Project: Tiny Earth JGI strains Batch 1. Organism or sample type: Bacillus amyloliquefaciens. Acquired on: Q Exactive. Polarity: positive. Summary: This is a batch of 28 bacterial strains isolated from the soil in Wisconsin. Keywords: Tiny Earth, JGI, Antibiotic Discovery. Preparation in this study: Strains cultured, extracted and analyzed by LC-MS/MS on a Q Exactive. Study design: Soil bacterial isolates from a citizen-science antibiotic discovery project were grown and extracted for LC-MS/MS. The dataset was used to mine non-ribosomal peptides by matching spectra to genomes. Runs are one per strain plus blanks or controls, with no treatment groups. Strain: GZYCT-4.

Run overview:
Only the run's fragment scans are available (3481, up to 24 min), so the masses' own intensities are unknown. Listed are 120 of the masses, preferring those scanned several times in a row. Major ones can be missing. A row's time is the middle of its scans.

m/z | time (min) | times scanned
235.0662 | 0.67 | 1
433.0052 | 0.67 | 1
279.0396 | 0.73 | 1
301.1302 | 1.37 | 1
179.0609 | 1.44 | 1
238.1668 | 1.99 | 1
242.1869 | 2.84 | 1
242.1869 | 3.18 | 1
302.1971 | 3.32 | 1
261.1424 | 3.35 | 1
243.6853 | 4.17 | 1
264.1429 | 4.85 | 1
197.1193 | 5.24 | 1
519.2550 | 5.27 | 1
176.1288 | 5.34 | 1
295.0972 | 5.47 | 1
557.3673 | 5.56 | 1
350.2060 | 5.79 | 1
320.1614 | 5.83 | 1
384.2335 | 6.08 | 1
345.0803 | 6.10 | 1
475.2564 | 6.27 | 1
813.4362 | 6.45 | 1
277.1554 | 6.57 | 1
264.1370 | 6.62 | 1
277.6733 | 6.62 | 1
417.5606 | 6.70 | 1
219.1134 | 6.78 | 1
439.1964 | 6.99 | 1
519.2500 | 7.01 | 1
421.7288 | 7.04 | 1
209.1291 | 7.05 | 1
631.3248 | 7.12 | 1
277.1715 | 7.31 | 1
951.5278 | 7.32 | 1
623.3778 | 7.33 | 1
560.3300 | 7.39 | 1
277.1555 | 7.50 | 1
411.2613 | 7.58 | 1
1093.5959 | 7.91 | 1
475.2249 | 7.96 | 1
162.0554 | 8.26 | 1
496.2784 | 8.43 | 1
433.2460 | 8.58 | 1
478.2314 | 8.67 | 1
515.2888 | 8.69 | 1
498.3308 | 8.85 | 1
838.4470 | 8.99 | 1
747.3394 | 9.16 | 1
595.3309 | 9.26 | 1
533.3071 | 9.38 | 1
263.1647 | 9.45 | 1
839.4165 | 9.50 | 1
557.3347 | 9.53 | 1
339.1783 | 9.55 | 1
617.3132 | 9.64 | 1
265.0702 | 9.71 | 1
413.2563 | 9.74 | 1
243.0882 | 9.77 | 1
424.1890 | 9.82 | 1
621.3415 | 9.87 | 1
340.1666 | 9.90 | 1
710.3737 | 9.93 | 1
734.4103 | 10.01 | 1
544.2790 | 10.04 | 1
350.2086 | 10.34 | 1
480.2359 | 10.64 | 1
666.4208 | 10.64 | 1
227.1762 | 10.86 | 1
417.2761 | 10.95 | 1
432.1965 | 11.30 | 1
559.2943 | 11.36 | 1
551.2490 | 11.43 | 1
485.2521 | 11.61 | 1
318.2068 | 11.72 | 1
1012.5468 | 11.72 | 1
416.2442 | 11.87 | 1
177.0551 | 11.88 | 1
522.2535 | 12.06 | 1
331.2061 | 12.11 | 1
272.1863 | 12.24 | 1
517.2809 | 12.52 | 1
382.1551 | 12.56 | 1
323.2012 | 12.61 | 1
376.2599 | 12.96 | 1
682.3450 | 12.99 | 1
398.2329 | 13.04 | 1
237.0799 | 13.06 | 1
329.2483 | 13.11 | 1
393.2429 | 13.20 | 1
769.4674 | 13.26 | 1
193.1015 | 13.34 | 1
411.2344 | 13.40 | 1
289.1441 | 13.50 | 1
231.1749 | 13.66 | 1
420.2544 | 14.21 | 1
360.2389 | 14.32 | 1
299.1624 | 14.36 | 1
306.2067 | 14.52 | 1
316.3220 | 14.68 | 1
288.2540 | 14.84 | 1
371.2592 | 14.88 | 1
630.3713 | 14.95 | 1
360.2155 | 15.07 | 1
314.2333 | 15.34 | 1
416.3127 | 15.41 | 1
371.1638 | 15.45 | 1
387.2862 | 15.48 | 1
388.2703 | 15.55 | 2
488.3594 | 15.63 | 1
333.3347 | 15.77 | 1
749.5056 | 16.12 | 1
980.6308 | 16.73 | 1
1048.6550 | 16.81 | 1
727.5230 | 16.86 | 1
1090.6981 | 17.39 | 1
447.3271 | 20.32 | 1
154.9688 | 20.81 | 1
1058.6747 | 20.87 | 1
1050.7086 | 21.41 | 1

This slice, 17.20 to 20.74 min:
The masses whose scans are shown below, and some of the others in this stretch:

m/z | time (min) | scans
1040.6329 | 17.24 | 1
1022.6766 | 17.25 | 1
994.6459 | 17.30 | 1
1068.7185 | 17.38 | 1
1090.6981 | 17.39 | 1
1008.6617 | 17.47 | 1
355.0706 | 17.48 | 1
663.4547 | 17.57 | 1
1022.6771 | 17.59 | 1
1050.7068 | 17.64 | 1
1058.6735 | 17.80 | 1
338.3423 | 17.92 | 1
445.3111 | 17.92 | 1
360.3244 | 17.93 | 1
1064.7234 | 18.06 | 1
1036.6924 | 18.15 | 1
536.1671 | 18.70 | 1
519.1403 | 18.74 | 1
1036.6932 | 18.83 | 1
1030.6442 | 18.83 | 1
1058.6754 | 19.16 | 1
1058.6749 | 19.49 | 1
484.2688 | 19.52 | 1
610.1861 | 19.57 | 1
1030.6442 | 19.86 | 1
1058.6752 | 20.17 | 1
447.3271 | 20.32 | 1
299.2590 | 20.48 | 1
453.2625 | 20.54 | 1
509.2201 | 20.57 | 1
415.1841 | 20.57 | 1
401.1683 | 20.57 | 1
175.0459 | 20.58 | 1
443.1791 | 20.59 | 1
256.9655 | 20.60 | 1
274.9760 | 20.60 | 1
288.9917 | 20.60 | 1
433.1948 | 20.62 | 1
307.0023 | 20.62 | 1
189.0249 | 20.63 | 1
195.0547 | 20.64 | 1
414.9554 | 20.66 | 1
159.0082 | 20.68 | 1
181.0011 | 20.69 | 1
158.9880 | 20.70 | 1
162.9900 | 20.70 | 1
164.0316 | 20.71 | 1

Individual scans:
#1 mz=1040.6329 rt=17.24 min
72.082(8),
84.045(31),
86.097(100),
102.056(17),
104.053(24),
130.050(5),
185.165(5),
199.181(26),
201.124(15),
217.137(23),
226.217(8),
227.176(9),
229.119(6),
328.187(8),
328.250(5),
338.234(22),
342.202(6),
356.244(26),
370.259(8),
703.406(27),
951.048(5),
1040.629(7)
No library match. No formula scored well. By mass alone: 130.050 C5H8NO3+, 102.056 C4H8NO2+, 86.097 C5H12N+, 84.045 C4H6NO+.

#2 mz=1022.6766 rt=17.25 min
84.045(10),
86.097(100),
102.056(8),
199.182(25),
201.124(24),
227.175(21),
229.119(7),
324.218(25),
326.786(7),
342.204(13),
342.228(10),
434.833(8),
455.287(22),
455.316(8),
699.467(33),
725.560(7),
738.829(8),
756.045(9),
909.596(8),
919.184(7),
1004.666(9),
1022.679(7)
Ion C52H92N7O13+, likely [M+H]+ of C52H91N7O13; structure open. Likely class: Peptidomimetics.
Fragment ions: 1022.679: C52H92N7O13+ precursor; 1004.666: C52H90N7O12+; 342.204: C16H28N3O5+; 324.218: C18H30NO4+; 229.119: C10H17N2O4+; 227.175: C12H23N2O2+; 201.124: C9H17N2O3+; 199.182: C11H23N2O+; 102.056: C4H8NO2+; 86.097: C5H12N+; 84.045: C4H6NO+

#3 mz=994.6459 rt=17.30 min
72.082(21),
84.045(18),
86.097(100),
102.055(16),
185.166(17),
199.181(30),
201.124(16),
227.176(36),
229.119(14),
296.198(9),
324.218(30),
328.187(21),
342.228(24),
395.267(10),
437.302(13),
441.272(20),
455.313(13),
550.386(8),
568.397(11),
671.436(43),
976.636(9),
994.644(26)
Tentatively CC(C)CCCCCCCC1CC(=O)NC(CCC(=O)O)C(=O)NC(CC(C)C)C(=O)NC(CC(C)C)C(=O)NC(C(C)C)C(=O)NC(CC(=O)O)C(=O)NC(CC(C)C)C(=O)NC(C(C)C)C(=O)O1 or a related isomer (C50H87N7O13, [M+H]+). Likely class: Peptidomimetics.
Structure candidates for C50H87N7O13 [M+H]+, most likely first: 33% CC(C)CCCCCCCC1CC(=O)NC(CCC(=O)O)C(=O)NC(CC(C)C)C(=O)NC(CC(C)C)C(=O)NC(C(C)C)C(=O)NC(CC(=O)O)C(=O)NC(CC(C)C)C(=O)NC(C(C)C)C(=O)O1; 12% CCC(C)CCCCCCC1CC(=O)NC(CCC(=O)O)C(=O)NC(CC(C)C)C(=O)NC(CC(C)C)C(=O)NC(C(C)C)C(=O)NC(CC(=O)O)C(=O)NC(CC(C)C)C(=O)NC(C(C)C)C(=O)O1; 5% Lipopeptide NO, CC(C)CCCCCCC1CC(=O)NC(CCC(=O)O)C(=O)NC(CC(C)C)C(=O)NC(CC(C)C)C(=O)NC(C(C)C)C(=O)NC(CC(=O)O)C(=O)NC(CC(C)C)C(=O)NC(CC(C)C)C(=O)O1; 50% something else
Fragment ions: 994.644: C50H88N7O13+ precursor; 976.636: C50H86N7O12+; 568.397: C30H54N3O7+; 550.386: C30H52N3O6+; 395.267: C20H35N4O4+; 342.228: C18H32NO5+; 328.187: C15H26N3O5+; 324.218: C18H30NO4+; 296.198: C15H26N3O3+; 229.119: C10H17N2O4+; 227.176: C12H23N2O2+; 201.124: C9H17N2O3+; 199.181: C11H23N2O+; 185.166: C10H21N2O+; 102.055: C4H8NO2+; 86.097: C5H12N+; 84.045: C4H6NO+; 72.082: C4H10N+

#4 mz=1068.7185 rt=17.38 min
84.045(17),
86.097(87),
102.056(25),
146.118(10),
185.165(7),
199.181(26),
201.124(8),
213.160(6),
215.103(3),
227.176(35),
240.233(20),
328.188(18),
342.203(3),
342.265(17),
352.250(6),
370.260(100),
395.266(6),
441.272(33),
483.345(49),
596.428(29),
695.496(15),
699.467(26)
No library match. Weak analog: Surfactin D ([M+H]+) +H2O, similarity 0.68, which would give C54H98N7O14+. No formula scored well. By mass alone: 146.118 C7H16NO2+, 102.056 C4H8NO2+, 86.097 C5H12N+, 84.045 C4H6NO+.

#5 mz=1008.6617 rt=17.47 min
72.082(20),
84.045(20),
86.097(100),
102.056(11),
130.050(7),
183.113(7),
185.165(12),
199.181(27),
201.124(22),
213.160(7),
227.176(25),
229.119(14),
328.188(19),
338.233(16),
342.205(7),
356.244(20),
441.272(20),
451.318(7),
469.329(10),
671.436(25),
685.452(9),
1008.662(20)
Ion C51H90N7O13+, likely [M+H]+ of C51H89N7O13; structure open. Likely class: Peptidomimetics.
Structure candidates for C51H89N7O13 [M+H]+, most likely first: 27% CC(C)CCCCCCCCC1CC(=O)NC(CCC(=O)O)C(=O)NC(CC(C)C)C(=O)NC(CC(C)C)C(=O)NC(C(C)C)C(=O)NC(CC(=O)O)C(=O)NC(CC(C)C)C(=O)NC(C(C)C)C(=O)O1; 5% CCCCCCCCCCCC1CC(=O)NC(CCC(=O)O)C(=O)NC(CC(C)C)C(=O)NC(CC(C)C)C(=O)NC(C(C)C)C(=O)NC(CC(=O)O)C(=O)NC(CC(C)C)C(=O)NC(C(C)C)C(=O)O1 (in silico); 4% CCC(C)CCCCCCCC1CC(=O)NC(CCC(=O)O)C(=O)NC(CC(C)C)C(=O)NC(CC(C)C)C(=O)NC(C(C)C)C(=O)NC(CC(=O)O)C(=O)NC(CC(C)C)C(=O)NC(C(C)C)C(=O)O1; 64% something else
Fragment ions: 1008.662: C51H90N7O13+ precursor; 356.244: C19H34NO5+; 342.205: C17H24N7O+; 338.233: C19H32NO4+; 328.188: C15H26N3O5+; 229.119: C10H17N2O4+; 227.176: C12H23N2O2+; 213.160: C11H21N2O2+; 201.124: C9H17N2O3+; 199.181: C11H23N2O+; 185.165: C10H21N2O+; 183.113: C9H15N2O2+; 130.050: C5H8NO3+; 102.056: C4H8NO2+; 86.097: C5H12N+; 84.045: C4H6NO+; 72.082: C4H10N+

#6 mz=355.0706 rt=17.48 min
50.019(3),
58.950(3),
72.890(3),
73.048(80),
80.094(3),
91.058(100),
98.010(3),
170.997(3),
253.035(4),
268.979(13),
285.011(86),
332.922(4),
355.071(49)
Reads as siloxane background ion.

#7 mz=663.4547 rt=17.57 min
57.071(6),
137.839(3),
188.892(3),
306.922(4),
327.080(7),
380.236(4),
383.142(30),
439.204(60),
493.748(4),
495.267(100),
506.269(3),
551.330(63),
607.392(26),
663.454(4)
Level 2: Tris(2,4-di-tert-butylphenyl)phosphate | C42H63O4P | [M+H]+ | c1(OP(=O)(Oc2ccc(C(C)(C)C)cc2C(C)(C)C)Oc2ccc(C(C)(C)C)cc2C(C)(C)C)ccc(C(C)(C)C)cc1C(C)(C)C. Compound class: Organic acids and derivatives > Organic phosphoric acids and derivatives.
Fragment ions: 663.454: C42H64O4P+ precursor; 607.392: C38H56O4P+; 551.330: C34H48O4P+; 495.267: C30H40O4P+; 439.204: C26H32O4P+; 383.142: C22H24O4P+

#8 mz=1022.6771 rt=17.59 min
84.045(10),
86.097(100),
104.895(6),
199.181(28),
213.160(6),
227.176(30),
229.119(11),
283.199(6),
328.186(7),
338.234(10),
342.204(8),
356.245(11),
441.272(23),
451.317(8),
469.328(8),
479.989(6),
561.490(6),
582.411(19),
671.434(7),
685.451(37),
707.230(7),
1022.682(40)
Ion C52H92N7O13+, likely [M+H]+ of C52H91N7O13; structure open. Likely class: Peptidomimetics.
Fragment ions: 1022.682: C52H92N7O13+ precursor; 342.204: C16H28N3O5+; 338.234: C19H32NO4+; 283.199: C10H27N4O5+; 229.119: C10H17N2O4+; 227.176: C12H23N2O2+; 213.160: C11H21N2O2+; 199.181: C11H23N2O+; 86.097: C5H12N+; 84.045: C4H6NO+

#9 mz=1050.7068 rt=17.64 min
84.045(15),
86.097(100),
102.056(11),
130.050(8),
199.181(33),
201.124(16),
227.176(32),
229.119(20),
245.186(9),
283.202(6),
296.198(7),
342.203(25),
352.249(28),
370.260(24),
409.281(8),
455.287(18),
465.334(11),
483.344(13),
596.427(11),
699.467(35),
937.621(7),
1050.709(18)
Ion C54H96N7O13+, likely [M+H]+ of C54H95N7O13; structure open. Likely class: Peptidomimetics.
Structure candidates for C54H95N7O13 [M+H]+, most likely first: 19% CC(C)CCCCCCCCCC1CC(=O)NC(CCC(=O)O)C(=O)NC(CC(C)C)C(=O)NC(CC(C)C)C(=O)NC(CC(C)C)C(=O)NC(CC(=O)O)C(=O)NC(CC(C)C)C(=O)NC(CC(C)C)C(=O)O1 (in silico); 3% [Ile4,7]Surfactin, CCCCCCCCCCCCC1CC(=O)NC(CCC(=O)O)C(=O)NC(CC(C)C)C(=O)NC(CC(C)C)C(=O)NC(C(C)CC)C(=O)NC(CC(=O)O)C(=O)NC(CC(C)C)C(=O)NC(C(C)CC)C(=O)O1; 78% something else
Fragment ions: 1050.709: C54H96N7O13+ precursor; 483.344: C26H47N2O6+; 370.260: C20H36NO5+; 352.249: C20H34NO4+; 342.203: C16H28N3O5+; 296.198: C15H26N3O3+; 283.202: C15H27N2O3+; 245.186: C12H25N2O3+; 229.119: C10H17N2O4+; 227.176: C12H23N2O2+; 201.124: C9H17N2O3+; 199.181: C11H23N2O+; 130.050: C5H8NO3+; 102.056: C4H8NO2+; 86.097: C5H12N+; 84.045: C4H6NO+

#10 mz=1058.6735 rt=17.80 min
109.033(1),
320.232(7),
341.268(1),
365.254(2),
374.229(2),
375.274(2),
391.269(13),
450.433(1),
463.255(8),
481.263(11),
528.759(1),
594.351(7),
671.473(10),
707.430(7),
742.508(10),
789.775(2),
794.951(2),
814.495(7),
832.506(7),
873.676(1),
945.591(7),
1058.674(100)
Ion C53H93N7NaO13+, likely [M+Na]+ of C53H93N7O13; structure open. Likely class: Peptidomimetics.
Fragment ions: 1058.674: C53H93N7NaO13+ precursor; 945.591: C47H82N6NaO12+; 450.433: C29H56NO2+; 375.274: C19H36N4NaO2+; 320.232: C16H31N3NaO2+

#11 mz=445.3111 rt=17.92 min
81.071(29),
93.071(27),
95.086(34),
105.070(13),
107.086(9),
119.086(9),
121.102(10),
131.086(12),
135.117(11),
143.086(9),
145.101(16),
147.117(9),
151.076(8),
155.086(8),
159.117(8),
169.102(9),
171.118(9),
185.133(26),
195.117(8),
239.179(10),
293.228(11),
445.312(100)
Best ion formula, uncertain: C31H41O2+.
Fragment ions: 445.312: C31H41O2+ precursor; 293.228: C22H29+; 195.117: C15H15+; 185.133: C14H17+; 171.118: C13H15+; 169.102: C13H13+; 159.117: C12H15+; 155.086: C12H11+; 151.076: C9H11O2+; 147.117: C11H15+; 145.101: C11H13+; 143.086: C11H11+; 135.117: C10H15+; 131.086: C10H11+; 121.102: C9H13+; 119.086: C9H11+; 107.086: C8H11+; 105.070: C8H9+; 95.086: C7H11+; 93.071: C7H9+; 81.071: C6H9+

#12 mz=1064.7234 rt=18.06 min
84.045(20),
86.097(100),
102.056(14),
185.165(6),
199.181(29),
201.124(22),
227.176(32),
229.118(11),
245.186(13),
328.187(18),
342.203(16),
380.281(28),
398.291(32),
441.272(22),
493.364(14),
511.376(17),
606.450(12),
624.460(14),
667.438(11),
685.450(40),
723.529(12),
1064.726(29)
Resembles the [M+H]+ spectrum of Surfactin A (CC(C)CCCCCCCC1CC(=O)NC(CCC(=O)O)C(=O)NC(CC(C)C)C(=O)NC(CC(C)C)C(=O)NC(C(C)C)C(=O)NC(CC(=O)O)C(=O)NC(CC(C)C)C(=O)NC(CC(C)C)C(=O)O1, m/z 1008.6591); the precursor differs by +C4H8. 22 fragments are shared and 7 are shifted. So [M+H]+ of C55H97N7O13. The formula is firmer than the structure.
Fragment ions: 1064.726: C55H98N7O13+ precursor; 624.460: C34H62N3O7+; 511.376: C28H51N2O6+; 380.281: C22H38NO4+; 328.187: C13H24N6O4+•; 229.118: C10H17N2O4+; 227.176: C12H23N2O2+; 201.124: C9H17N2O3+; 199.181: C11H23N2O+; 185.165: C10H21N2O+; 102.056: C4H8NO2+; 86.097: C5H12N+; 84.045: C4H6NO+

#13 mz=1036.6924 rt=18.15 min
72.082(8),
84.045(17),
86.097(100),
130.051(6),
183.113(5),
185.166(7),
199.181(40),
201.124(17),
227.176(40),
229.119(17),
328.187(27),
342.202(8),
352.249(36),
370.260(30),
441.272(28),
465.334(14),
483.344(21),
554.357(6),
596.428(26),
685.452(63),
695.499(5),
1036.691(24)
Ion C53H94N7O13+, likely [M+H]+ of C53H93N7O13; structure open. Likely class: Peptidomimetics.
Fragment ions: 1036.691: C53H94N7O13+ precursor; 596.428: C32H58N3O7+; 483.344: C26H47N2O6+; 370.260: C20H36NO5+; 352.249: C20H34NO4+; 328.187: C15H26N3O5+; 229.119: C10H17N2O4+; 227.176: C12H23N2O2+; 201.124: C9H17N2O3+; 199.181: C11H23N2O+; 185.166: C10H21N2O+; 183.113: C9H15N2O2+; 130.051: C5H8NO3+; 86.097: C5H12N+; 84.045: C4H6NO+; 72.082: C4H10N+

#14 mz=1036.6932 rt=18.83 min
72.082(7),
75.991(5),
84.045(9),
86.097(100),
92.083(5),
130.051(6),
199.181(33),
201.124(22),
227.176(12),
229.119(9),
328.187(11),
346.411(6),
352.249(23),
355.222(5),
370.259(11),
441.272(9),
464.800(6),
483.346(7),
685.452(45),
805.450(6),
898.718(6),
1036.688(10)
Ion C53H94N7O13+, likely [M+H]+ of C53H93N7O13; structure open.
Fragment ions: 1036.688: C53H94N7O13+ precursor; 805.450: C42H65N2O13+; 483.346: C27H43N6O2+; 370.259: C18H34N4O4+•; 352.249: C20H34NO4+; 328.187: C15H26N3O5+; 229.119: C10H17N2O4+; 227.176: C12H23N2O2+; 201.124: C9H17N2O3+; 199.181: C11H23N2O+; 130.051: C5H8NO3+; 86.097: C5H12N+; 84.045: C4H6NO+; 72.082: C4H10N+

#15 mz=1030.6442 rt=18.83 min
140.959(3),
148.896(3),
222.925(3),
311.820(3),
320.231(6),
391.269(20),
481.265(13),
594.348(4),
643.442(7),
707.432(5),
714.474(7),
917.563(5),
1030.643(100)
Ion C51H89N7NaO13+; neutral C51H89N7O13, RDBE 11; structure open.
Fragment ions: 1030.643: C51H89N7NaO13+ precursor; 320.231: C13H30N5O4+

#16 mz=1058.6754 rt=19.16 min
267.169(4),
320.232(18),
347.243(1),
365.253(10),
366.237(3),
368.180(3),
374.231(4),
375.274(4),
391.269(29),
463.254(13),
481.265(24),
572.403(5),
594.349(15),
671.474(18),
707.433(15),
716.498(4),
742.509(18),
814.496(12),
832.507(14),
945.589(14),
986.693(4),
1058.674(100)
Ion C53H93N7NaO13+, likely [M+Na]+ of C53H93N7O13; structure open. Likely class: Peptidomimetics.
Fragment ions: 1058.674: C53H93N7NaO13+ precursor; 320.232: C16H31N3NaO2+; 267.169: C12H24N2NaO3+

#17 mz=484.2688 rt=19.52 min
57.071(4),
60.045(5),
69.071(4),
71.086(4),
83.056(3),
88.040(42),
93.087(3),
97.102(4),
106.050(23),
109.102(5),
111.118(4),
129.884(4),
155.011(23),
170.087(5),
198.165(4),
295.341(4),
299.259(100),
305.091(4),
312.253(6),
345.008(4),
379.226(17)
Tentatively the lipid LPS 15:0 (C21H42NO9P, [M+H]+).
Fragment ions: 379.226: C18H36O6P+; 299.259: C18H35O3+; 155.011: C3H8O5P+; 111.118: C8H15+; 109.102: C8H13+; 106.050: C3H8NO3+; 88.040: C3H6NO2+; 60.045: C2H6NO+; 57.071: C4H9+

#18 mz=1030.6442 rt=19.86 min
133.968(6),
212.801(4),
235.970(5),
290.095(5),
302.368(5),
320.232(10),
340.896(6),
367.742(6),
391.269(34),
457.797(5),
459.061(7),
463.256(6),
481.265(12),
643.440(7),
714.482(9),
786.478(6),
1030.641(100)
Ion C51H89N7NaO13+, likely [M+Na]+ of C51H89N7O13; structure open. Likely class: Peptidomimetics.
Structure candidates for C51H89N7O13 [M+Na]+, most likely first: 26% Surfactin A, CC(C)CCCCCCCC1CC(=O)NC(CCC(=O)O)C(=O)NC(CC(C)C)C(=O)NC(CC(C)C)C(=O)NC(C(C)C)C(=O)NC(CC(=O)O)C(=O)NC(CC(C)C)C(=O)NC(CC(C)C)C(=O)O1; 8% CCC(C)C1NC(=O)C(CC(C)C)NC(=O)C(CC(=O)O)NC(=O)C(C(C)C)NC(=O)C(CC(C)C)NC(=O)C(CC(C)C)NC(=O)C(CCC(=O)O)NC(=O)CC(CCCCCCCC(C)C)OC1=O; 5% CCC(C)CCCCCCC1CC(=O)NC(CCC(=O)O)C(=O)NC(CC(C)C)C(=O)NC(CC(C)C)C(=O)NC(C(C)C)C(=O)NC(CC(=O)O)C(=O)NC(CC(C)C)C(=O)NC(C(C)CC)C(=O)O1; 4% CCC(C)CCCCCCC1CC(=O)NC(CCC(=O)O)C(=O)NC(CC(C)C)C(=O)NC(CC(C)C)C(=O)NC(C(C)C)C(=O)NC(CC(=O)O)C(=O)NC(CC(C)C)C(=O)NC(CC(C)C)C(=O)O1; 3% CC(C)CCCCCCCCC1CC(=O)NC(CCC(=O)O)C(=O)NC(CC(C)C)C(=O)NC(CC(C)C)C(=O)NC(C(C)C)C(=O)NC(CC(=O)O)C(=O)NC(CC(C)C)C(=O)NC(C(C)C)C(=O)O1; 54% something else
Fragment ions: 1030.641: C51H89N7NaO13+ precursor; 320.232: C16H31N3NaO2+

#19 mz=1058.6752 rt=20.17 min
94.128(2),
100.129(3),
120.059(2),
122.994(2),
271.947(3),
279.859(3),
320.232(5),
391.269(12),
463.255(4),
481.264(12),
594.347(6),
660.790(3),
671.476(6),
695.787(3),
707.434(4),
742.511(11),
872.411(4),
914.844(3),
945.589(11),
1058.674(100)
Ion C53H93N7NaO13+, likely [M+Na]+ of C53H93N7O13; structure open. Likely class: Peptidomimetics.
Structure candidates for C53H93N7O13 [M+Na]+, most likely first: 13% Surfactin C, CC(C)CCCCCCCCCC1CC(O)=NC(CCC(=O)O)C(O)=NC(CC(C)C)C(O)=NC(CC(C)C)C(O)=NC(C(C)C)C(O)=NC(CC(=O)O)C(O)=NC(CC(C)C)C(O)=NC(CC(C)C)C(=O)O1; 6% [Ile7]-surfactin, CCC(C)C1NC(=O)C(CC(C)C)NC(=O)C(CC(=O)O)NC(=O)C(C(C)C)NC(=O)C(CC(C)C)NC(=O)C(CC(C)C)NC(=O)C(CCC(=O)O)NC(=O)CC(CCCCCCCCCC(C)C)OC1=O; 5% CCCCCCCCCCCCC1CC(=O)NC(CCC(=O)O)C(=O)NC(CC(C)C)C(=O)NC(CC(C)C)C(=O)NC(C(C)C)C(=O)NC(CC(=O)O)C(=O)NC(CC(C)C)C(=O)NC(CC(C)C)C(=O)O1; 76% something else
Fragment ions: 1058.674: C53H93N7NaO13+ precursor; 320.232: C16H31N3NaO2+

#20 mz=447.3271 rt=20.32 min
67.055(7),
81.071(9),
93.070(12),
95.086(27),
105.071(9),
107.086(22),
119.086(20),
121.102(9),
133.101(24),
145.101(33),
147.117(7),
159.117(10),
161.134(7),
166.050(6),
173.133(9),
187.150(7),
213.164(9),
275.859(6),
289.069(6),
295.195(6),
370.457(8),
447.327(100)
Best ion formula, uncertain: C31H43O2+.
Fragment ions: 447.327: C31H43O2+ precursor; 213.164: C16H21+; 187.150: C14H19+; 173.133: C13H17+; 161.134: C12H17+; 159.117: C12H15+; 147.117: C11H15+; 145.101: C11H13+; 133.101: C10H13+; 121.102: C9H13+; 119.086: C9H11+; 107.086: C8H11+; 105.071: C8H9+; 95.086: C7H11+; 93.070: C7H9+; 81.071: C6H9+; 67.055: C5H7+

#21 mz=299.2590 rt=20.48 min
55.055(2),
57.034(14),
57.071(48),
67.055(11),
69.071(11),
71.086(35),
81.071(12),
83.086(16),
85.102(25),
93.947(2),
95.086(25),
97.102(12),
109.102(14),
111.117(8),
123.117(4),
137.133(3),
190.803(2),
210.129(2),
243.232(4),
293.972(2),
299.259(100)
Probably MG 15:0, C18H36O4, as [M+H-H2O]+.
Fragment ions: 299.259: C18H35O3+ precursor; 243.232: C15H31O2+; 137.133: C10H17+; 123.117: C9H15+; 111.117: C8H15+; 109.102: C8H13+; 97.102: C7H13+; 95.086: C7H11+; 85.102: C6H13+; 83.086: C6H11+; 81.071: C6H9+; 71.086: C5H11+; 69.071: C5H9+; 67.055: C5H7+; 57.071: C4H9+; 57.034: C3H5O+; 55.055: C4H7+

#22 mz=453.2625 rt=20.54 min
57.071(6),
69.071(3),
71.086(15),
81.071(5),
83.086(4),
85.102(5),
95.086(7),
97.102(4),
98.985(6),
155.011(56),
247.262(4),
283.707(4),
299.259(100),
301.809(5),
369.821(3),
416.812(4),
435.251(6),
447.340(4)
Best ion formula, uncertain: C21H42O8P+. Likely class: Glycerophospholipids.
Fragment ions: 435.251: C21H40O7P+; 299.259: C18H35O3+; 155.011: C3H8O5P+; 98.985: H4O4P+; 97.102: C7H13+; 95.086: C7H11+; 85.102: C6H13+; 81.071: C6H9+; 71.086: C5H11+; 57.071: C4H9+

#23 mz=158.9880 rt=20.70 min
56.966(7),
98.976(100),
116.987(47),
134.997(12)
Reads as inorganic or metal-containing ion.

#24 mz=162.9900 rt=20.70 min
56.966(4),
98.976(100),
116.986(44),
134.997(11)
Reads as inorganic or metal-containing ion.

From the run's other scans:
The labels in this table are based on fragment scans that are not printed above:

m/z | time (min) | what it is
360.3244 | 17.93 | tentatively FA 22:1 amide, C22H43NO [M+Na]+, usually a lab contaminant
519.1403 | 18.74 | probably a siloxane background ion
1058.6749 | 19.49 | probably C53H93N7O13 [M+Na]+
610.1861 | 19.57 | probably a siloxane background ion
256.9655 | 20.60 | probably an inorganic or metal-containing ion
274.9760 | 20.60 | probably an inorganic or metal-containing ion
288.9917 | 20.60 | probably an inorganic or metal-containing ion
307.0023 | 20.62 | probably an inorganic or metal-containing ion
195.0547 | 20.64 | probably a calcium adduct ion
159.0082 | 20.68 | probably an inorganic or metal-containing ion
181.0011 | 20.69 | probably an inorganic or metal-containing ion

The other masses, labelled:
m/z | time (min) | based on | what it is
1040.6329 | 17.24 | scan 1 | not assigned
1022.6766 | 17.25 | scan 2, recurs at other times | probably C52H91N7O13 [M+H]+ (perhaps background, or a peak's tail)
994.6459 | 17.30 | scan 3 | tentatively CC(C)CCCCCCCC1CC(=O)NC(CCC(=O)O)C(=O)NC(CC(C)C)C(=O)NC(CC(C)C)C(=O)NC(C(C)C)C(=O)NC(CC(=O)O)C(=O)NC(CC(C)C)C(=O)NC(C(C)C)C(=O)O1 or an isomer, C50H87N7O13 [M+H]+
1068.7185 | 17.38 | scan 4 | not assigned
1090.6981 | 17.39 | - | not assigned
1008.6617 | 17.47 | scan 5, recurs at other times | probably C51H89N7O13 [M+H]+ (perhaps background, or a peak's tail)
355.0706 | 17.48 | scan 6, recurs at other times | probably a siloxane background ion (perhaps background, or a peak's tail)
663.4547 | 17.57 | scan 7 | putatively Tris(2,4-di-tert-butylphenyl)phosphate, C42H63O4P [M+H]+, usually a lab contaminant
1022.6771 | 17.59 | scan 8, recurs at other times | probably C52H91N7O13 [M+H]+ (perhaps background, or a peak's tail)
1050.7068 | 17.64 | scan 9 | probably C54H95N7O13 [M+H]+
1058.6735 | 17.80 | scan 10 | probably C53H93N7O13 [M+Na]+
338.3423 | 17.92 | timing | probably [M+H]+ of the molecule that gives 360.3244 (tentatively FA 22:1 amide), usually a lab contaminant
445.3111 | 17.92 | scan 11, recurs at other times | tentatively C31H41O2+ (perhaps background, or a peak's tail)
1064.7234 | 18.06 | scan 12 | probably C55H97N7O13 [M+H]+
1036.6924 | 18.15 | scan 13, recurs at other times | probably C53H93N7O13 [M+H]+ (perhaps background, or a peak's tail)
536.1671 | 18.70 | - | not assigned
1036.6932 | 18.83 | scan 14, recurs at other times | probably C53H93N7O13 [M+H]+ (perhaps background, or a peak's tail)
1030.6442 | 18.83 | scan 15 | C51H89N7NaO13+
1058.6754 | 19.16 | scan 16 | probably C53H93N7O13 [M+Na]+
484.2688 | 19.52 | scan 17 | tentatively LPS 15:0, C21H42NO9P [M+H]+
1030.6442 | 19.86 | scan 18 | probably C51H89N7O13 [M+Na]+
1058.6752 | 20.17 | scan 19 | probably C53H93N7O13 [M+Na]+
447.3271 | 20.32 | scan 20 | tentatively C31H43O2+
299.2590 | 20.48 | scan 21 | likely MG 15:0, C18H36O4 [M+H-H2O]+
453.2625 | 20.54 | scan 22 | tentatively C21H42O8P+
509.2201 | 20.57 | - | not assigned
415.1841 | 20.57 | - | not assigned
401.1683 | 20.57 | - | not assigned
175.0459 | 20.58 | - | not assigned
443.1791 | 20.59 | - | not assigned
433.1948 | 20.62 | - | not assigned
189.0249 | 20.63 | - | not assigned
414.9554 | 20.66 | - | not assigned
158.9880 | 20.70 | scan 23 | probably an inorganic or metal-containing ion
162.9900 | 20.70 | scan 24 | probably an inorganic or metal-containing ion
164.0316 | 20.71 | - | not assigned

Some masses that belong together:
- At 17.93 min, 2 masses probably come from one molecule, tentatively FA 22:1 amide (C22H43NO), usually a lab contaminant: 360.3244 [M+Na]+ and 338.3423 [M+H]+.